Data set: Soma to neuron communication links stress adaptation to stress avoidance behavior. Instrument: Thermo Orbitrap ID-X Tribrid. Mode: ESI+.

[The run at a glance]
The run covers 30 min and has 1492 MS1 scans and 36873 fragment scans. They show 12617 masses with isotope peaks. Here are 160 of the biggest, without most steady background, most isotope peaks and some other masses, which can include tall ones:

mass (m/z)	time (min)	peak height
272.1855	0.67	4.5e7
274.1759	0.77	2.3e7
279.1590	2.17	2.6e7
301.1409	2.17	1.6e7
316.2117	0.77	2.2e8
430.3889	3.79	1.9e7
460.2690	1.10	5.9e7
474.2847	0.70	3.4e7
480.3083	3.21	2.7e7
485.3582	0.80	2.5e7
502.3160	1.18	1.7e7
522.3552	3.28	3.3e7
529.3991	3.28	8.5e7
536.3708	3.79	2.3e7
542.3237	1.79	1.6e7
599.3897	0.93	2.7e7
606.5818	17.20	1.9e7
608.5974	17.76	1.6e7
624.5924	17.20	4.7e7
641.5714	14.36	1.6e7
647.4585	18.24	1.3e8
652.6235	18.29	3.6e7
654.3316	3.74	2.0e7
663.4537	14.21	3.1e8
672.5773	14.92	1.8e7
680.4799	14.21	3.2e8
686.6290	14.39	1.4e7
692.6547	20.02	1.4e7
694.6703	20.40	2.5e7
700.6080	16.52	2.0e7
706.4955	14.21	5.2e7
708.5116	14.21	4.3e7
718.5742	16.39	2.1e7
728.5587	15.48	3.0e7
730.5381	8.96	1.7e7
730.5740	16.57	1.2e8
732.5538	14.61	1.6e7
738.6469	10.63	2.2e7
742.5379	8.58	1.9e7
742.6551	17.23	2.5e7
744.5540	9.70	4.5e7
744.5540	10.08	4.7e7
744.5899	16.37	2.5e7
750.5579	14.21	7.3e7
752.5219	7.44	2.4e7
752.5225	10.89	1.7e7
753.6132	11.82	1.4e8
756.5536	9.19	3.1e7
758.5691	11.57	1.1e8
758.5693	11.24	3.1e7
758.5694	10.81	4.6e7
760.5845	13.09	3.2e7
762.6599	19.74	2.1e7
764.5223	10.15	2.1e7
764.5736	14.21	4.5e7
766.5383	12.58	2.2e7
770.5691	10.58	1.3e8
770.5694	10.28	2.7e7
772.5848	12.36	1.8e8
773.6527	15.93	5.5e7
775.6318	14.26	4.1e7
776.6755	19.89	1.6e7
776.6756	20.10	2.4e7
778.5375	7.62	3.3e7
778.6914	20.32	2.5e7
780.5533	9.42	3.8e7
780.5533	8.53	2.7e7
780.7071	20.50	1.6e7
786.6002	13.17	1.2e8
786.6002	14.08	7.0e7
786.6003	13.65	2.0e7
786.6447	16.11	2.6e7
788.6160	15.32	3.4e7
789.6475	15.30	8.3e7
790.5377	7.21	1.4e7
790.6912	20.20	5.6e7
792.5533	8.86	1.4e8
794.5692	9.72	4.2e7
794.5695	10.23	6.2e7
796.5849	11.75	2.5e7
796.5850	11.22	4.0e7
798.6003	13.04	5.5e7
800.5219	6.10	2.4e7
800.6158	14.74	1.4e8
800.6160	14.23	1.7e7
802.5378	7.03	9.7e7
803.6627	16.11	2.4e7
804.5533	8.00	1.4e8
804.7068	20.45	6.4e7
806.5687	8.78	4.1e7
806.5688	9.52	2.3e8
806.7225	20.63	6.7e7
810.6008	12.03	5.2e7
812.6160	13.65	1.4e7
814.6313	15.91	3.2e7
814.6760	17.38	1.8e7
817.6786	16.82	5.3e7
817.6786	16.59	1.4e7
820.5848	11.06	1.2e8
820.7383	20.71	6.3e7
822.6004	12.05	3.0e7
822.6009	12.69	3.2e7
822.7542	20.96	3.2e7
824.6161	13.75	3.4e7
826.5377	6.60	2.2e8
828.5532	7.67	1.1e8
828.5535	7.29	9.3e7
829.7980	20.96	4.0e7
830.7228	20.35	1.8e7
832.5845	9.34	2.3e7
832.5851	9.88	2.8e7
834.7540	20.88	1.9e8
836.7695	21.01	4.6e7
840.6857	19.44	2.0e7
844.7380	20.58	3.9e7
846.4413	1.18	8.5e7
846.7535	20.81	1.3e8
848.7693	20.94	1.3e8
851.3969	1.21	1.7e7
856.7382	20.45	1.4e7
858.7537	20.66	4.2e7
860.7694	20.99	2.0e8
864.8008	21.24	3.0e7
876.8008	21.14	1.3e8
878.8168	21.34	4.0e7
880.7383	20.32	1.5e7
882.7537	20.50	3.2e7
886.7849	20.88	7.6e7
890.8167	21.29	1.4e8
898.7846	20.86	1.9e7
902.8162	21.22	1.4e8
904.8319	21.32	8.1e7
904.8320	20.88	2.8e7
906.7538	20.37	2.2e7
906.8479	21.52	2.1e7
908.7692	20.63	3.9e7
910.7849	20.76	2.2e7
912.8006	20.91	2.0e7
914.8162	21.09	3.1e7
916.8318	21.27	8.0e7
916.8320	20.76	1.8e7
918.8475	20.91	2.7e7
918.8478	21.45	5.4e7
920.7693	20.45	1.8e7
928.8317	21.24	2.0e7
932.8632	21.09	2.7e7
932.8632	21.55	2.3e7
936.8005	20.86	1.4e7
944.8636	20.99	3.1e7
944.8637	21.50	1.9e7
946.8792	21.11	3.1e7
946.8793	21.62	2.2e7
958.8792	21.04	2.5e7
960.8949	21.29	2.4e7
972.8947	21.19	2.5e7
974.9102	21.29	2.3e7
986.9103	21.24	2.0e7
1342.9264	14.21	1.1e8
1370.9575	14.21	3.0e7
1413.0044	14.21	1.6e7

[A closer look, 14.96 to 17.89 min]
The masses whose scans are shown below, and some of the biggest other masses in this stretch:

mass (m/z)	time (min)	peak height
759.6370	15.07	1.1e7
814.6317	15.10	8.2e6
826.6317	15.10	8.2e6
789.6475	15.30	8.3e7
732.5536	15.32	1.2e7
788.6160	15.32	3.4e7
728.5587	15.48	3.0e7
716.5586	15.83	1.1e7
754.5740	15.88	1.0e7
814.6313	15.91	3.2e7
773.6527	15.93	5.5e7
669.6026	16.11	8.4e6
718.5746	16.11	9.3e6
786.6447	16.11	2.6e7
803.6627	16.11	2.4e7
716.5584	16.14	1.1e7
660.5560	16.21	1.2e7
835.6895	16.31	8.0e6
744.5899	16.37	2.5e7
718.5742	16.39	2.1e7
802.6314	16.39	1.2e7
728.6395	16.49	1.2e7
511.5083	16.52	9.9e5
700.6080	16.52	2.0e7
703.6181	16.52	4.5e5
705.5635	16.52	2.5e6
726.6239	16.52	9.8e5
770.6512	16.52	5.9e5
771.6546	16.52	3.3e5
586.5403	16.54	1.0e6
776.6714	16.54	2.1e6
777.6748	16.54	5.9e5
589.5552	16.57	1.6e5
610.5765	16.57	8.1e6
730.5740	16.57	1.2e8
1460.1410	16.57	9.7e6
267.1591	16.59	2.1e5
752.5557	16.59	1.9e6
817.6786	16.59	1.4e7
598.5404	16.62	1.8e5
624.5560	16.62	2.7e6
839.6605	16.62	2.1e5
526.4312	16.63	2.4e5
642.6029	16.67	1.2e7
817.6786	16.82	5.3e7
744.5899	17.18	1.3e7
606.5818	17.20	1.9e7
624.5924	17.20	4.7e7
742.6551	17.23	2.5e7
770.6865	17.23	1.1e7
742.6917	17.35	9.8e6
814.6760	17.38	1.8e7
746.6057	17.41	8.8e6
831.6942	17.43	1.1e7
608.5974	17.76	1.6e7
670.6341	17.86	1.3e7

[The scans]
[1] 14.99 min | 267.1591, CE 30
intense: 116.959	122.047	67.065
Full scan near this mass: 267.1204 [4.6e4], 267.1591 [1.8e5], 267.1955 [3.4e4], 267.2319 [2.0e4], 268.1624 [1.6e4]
Tentative composition C15H23O4+. This scan alone may not settle the call. Much of the strong signal is not assigned to this ion.

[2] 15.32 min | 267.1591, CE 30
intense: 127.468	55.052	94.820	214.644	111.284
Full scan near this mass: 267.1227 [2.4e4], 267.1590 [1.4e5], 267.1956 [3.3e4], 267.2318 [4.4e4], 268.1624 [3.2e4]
The ion is C15H23O4+. This scan alone may not settle the call. Much of the strong signal is not assigned to this ion.

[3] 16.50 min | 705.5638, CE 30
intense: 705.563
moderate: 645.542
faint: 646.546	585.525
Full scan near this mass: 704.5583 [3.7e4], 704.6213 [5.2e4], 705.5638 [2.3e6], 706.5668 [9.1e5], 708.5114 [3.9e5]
C41H78NaO7+; most likely C41H78O7 as [M+Na]+. No structure assigned. Another ion of the same compound would help confirm this.
Peak formulas, by exact mass: 705.563: precursor | 645.542: C39H74NaO5+ loss of C2H4O2

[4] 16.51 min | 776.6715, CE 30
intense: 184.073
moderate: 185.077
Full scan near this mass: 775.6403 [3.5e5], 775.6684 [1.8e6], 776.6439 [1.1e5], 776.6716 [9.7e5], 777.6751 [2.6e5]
[M+H]+ of SM 39:0;O2, C44H91N2O6P. What was isolated is the M+1 isotope of that ion.

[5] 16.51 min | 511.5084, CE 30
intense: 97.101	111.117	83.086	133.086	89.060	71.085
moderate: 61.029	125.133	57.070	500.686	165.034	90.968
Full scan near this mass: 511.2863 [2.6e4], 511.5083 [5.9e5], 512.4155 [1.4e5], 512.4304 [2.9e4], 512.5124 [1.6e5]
C33H67O3+; most likely C33H66O3 as [M+H]+. No structure assigned.
Peak formulas, by exact mass: 125.133: C9H17+ | 111.117: C8H15+ | 97.101: C7H13+ | 83.086: C6H11+ | 71.085: C5H11+ | 61.029: C2H5O2+ | 57.070: C4H9+

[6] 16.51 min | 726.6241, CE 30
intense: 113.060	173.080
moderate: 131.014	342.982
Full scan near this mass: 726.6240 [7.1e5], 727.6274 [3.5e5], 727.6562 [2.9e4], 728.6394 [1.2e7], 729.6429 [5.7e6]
Tentative composition C43H84NO7+.
Peak formulas, by exact mass: 173.080: C8H13O4+ | 113.060: C6H9O2+

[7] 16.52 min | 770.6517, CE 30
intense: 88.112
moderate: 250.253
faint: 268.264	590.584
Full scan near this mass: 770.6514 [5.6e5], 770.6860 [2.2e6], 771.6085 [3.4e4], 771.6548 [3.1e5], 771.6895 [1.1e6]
Likely the lipid HexCer 39:1;O2 (C45H87NO8, [M+H]+). The spectrum may be mixed.
Peak formulas, by exact mass: 268.264: C17H34NO+ | 250.253: C17H32N+ | 88.112: C5H14N+

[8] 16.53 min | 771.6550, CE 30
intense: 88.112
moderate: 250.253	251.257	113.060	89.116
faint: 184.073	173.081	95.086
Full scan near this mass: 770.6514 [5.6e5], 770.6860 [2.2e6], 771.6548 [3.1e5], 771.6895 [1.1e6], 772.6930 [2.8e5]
Likely the lipid HexCer 39:1;O2 (C45H87NO8, [M+H]+). What was isolated is the M+1 isotope of that ion. The spectrum may be mixed.

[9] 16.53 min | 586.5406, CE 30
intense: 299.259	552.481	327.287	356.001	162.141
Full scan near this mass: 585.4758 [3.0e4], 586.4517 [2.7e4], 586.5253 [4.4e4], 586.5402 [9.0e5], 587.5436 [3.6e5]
Tentative composition C35H72NO5+.

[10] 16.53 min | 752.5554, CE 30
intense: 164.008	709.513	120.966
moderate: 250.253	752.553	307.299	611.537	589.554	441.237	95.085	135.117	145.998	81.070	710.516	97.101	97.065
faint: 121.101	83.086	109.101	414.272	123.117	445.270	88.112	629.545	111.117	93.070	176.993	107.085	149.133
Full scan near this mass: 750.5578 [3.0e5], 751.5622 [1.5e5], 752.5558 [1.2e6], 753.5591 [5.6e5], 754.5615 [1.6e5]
Likely the lipid PE O-36:2 (C41H80NO7P, [M+Na]+). Another ion of the same compound would help confirm this.
Peak formulas, by exact mass: 752.553: precursor | 709.513: C39H75NaO7P+ loss of C2H5N | 629.545: C39H74NaO4+ | 611.537: C39H72NaO3+ | 589.554: C39H73O3+ | 445.270: C23H42O6P+ | 441.237: C21H39NaO6P+ | 414.272: C20H42NNaO4P+ | 307.299: C21H39O+ | 250.253: C17H32N+ | 176.993: C3H7NaO5P+ | 164.008: C2H8NNaO4P+ | 149.133: C11H17+ | 145.998: C2H6NNaO3P+ | 135.117: C10H15+ | 123.117: C9H15+ | 121.101: C9H13+ | 111.117: C8H15+ | 109.101: C8H13+ | 107.085: C8H11+ | 97.101: C7H13+ | 97.065: C6H9O+ | 95.085: C7H11+ | 93.070: C7H9+ | 88.112: C5H14N+ | 83.086: C6H11+ | 81.070: C6H9+

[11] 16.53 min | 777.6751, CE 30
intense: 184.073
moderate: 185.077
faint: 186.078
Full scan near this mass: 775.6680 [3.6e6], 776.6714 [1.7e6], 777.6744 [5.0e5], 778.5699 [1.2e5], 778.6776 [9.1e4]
[M+H]+ of SM 39:0;O2, C44H91N2O6P. What was isolated is the M+2 isotope of that ion.

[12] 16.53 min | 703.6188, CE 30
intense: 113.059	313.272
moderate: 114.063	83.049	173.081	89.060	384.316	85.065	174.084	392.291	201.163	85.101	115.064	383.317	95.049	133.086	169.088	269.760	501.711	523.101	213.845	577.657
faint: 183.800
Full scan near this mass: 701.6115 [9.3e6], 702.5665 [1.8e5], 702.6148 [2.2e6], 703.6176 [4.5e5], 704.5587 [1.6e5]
Fragments with one fitting formula: 173.081 C9H9N4+, 113.059 C6H9O2+, 95.049 C6H7O+, 89.060 C4H9O2+, 85.101 C6H13+, 85.065 C5H9O+, 83.049 C5H7O+. Possible markers: 89.060 (polyethylene glycol unit). No formula scored well. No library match.

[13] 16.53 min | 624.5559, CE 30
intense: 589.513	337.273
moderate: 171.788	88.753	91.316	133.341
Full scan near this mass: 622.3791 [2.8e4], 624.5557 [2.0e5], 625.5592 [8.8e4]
Tentative composition C38H74NO5+. Much of the strong signal is not assigned to this ion.

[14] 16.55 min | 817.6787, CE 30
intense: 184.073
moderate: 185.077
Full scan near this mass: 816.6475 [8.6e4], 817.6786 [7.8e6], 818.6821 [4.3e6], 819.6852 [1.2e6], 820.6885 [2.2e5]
The ion is C46H94N2O7P+. Another ion of the same compound would help confirm this.
Peak formulas, by exact mass: 184.073: C5H15NO4P+

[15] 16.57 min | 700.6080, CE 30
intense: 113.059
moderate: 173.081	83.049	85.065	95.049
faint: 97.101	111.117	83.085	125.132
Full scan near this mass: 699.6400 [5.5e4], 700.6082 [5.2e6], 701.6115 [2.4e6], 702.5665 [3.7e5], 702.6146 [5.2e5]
Elutes with scan 3, and the two masses fit one molecule, C41H78O7, as [M+Na]+ there and [M+NH4]+ here. The ion is then C41H82NO7+.
Peak formulas, by exact mass: 173.081: C8H13O4+ | 125.132: C9H17+ | 113.059: C6H9O2+ | 111.117: C8H15+ | 97.101: C7H13+ | 95.049: C6H7O+ | 85.065: C5H9O+ | 83.085: C6H11+ | 83.049: C5H7O+

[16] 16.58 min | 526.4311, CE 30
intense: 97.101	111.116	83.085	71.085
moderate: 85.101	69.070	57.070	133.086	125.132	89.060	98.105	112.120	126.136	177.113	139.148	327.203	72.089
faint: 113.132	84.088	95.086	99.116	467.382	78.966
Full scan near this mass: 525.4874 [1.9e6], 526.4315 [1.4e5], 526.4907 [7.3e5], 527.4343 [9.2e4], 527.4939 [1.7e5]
C27H60NO8+; most likely C27H56O8 as [M+NH4]+. No structure assigned.
Peak formulas, by exact mass: 139.148: C10H19+ | 125.132: C9H17+ | 113.132: C8H17+ | 111.116: C8H15+ | 99.116: C7H15+ | 97.101: C7H13+ | 95.086: C7H11+ | 85.101: C6H13+ | 83.085: C6H11+ | 71.085: C5H11+ | 69.070: C5H9+ | 57.070: C4H9+
Structure candidates for C27H56O8 [M+NH4]+, most likely first: CCCCCCCCCCCCCOCCOCCOCCOCCOCCOCCOCCO: 18% | CC(C)CCCCCCCCCCOCCOCCOCCOCCOCCOCCOCCO: 14% | not listed: 68%

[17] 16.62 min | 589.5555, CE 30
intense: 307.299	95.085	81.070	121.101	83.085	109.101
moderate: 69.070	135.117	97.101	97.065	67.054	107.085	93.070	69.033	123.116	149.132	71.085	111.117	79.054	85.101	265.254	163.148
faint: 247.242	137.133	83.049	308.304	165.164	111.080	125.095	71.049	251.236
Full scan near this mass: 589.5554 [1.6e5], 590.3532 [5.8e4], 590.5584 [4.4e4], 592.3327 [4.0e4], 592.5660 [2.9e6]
Tentative composition C39H73O3+.
Peak formulas, by exact mass: 307.299: C21H39O+ | 251.236: C17H31O+ | 247.242: C18H31+ | 165.164: C12H21+ | 163.148: C12H19+ | 149.132: C11H17+ | 137.133: C10H17+ | 135.117: C10H15+ | 125.095: C8H13O+ | 123.116: C9H15+ | 121.101: C9H13+ | 111.117: C8H15+ | 111.080: C7H11O+ | 109.101: C8H13+ | 107.085: C8H11+ | 97.101: C7H13+ | 97.065: C6H9O+ | 95.085: C7H11+ | 93.070: C7H9+ | 85.101: C6H13+ | 83.085: C6H11+ | 83.049: C5H7O+ | 81.070: C6H9+ | 79.054: C6H7+ | 71.085: C5H11+ | 71.049: C4H7O+ | 69.070: C5H9+ | 69.033: C4H5O+ | 67.054: C5H7+

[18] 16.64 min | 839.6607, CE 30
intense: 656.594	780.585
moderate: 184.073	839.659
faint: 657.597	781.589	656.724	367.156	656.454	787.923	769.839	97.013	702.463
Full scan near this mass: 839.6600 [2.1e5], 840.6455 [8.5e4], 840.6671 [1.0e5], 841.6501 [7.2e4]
Likely the lipid SM 41:1;O3 (C46H93N2O7P, [M+Na]+).
Peak formulas, by exact mass: 839.659: precursor | 780.585: C43H84NNaO7P+ loss of C3H9N | 656.594: C41H79NNaO3+

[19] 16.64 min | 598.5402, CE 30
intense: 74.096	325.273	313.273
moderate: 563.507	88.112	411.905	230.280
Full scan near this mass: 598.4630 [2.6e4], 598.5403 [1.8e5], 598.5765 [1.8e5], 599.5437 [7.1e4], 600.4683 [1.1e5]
The ion is C36H72NO5+. Class: Glycerolipids.
Peak formulas, by exact mass: 325.273: C20H37O3+ | 313.273: C19H37O3+

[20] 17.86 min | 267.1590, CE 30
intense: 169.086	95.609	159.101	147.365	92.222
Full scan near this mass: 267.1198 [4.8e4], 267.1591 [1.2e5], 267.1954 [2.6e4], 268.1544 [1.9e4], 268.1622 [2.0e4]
The ion is C15H23O4+. This scan alone may not settle the call. Much of the strong signal is not assigned to this ion.

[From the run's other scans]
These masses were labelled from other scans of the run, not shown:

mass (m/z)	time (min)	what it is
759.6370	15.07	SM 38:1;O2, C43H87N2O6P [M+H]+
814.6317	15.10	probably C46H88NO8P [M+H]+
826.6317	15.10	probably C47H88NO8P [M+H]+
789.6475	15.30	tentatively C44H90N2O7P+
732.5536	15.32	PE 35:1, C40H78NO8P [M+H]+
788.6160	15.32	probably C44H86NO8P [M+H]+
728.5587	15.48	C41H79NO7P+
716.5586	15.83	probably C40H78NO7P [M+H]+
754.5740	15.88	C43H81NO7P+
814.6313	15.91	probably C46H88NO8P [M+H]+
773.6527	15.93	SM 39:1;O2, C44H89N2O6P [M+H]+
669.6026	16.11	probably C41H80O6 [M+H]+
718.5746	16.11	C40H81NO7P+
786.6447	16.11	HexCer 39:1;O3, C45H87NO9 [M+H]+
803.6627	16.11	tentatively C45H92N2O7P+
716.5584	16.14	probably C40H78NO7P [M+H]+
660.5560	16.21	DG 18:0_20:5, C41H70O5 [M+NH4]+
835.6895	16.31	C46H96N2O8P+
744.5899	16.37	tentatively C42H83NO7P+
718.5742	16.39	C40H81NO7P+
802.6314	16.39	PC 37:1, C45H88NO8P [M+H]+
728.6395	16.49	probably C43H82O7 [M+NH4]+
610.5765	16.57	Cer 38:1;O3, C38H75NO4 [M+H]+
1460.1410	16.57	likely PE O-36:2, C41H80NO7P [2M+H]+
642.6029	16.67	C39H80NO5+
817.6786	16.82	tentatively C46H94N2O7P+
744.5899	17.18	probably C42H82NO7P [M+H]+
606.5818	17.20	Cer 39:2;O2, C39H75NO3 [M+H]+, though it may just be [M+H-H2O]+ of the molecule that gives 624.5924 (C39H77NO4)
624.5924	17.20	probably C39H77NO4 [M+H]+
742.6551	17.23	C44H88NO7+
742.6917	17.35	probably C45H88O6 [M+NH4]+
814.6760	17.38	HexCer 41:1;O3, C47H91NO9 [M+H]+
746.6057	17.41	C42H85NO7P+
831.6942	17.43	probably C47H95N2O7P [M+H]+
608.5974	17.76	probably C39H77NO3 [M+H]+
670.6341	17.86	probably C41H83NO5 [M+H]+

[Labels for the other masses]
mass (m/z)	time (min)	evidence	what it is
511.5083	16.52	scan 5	probably C33H66O3 [M+H]+
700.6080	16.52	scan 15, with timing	probably [M+NH4]+ of the molecule that gives 705.5635 (C41H78O7)
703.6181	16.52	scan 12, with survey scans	probably an isotope peak of 700.6080
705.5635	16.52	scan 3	probably C41H78O7 [M+Na]+
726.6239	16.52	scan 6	tentatively C43H84NO7+
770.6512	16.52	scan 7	likely HexCer 39:1;O2, C45H87NO8 [M+H]+ (the spectrum may be mixed)
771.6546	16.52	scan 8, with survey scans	probably an isotope peak of 770.6512
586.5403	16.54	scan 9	tentatively C35H72NO5+
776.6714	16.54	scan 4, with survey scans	probably an isotope peak of 775.6680
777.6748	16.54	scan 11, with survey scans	probably an isotope peak of 775.6680
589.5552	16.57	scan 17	tentatively C39H73O3+
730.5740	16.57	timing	probably [M+H]+ of the molecule that gives 1460.1410 (likely PE O-36:2)
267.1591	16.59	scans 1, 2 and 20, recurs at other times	tentatively C15H23O4+ (the spectrum may be mixed) (perhaps background, or a peak's tail)
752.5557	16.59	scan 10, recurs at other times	likely PE O-36:2, C41H80NO7P [M+Na]+ (perhaps background, or a peak's tail)
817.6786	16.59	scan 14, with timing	probably [M+H]+ of the molecule that gives 839.6605 (likely SM 41:1;O3)
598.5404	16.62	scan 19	C36H72NO5+
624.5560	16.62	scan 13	tentatively C38H74NO5+ (the spectrum may be mixed)
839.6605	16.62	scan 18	likely SM 41:1;O3, C46H93N2O7P [M+Na]+
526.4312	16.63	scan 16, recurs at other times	probably C27H56O8 [M+NH4]+ (perhaps background, or a peak's tail)
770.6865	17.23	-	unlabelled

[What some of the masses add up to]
- At 16.52 min, 2 masses probably come from one molecule, C41H78O7: 705.5635 [M+Na]+ and 700.6080 [M+NH4]+.
- At 16.57 min, 2 masses probably come from one molecule, likely PE O-36:2 (C41H80NO7P): 1460.1410 [2M+H]+ and 730.5740 [M+H]+.
- At 16.62 min, 2 masses probably come from one molecule, likely SM 41:1;O3 (C46H93N2O7P): 839.6605 [M+Na]+ and 817.6786 [M+H]+.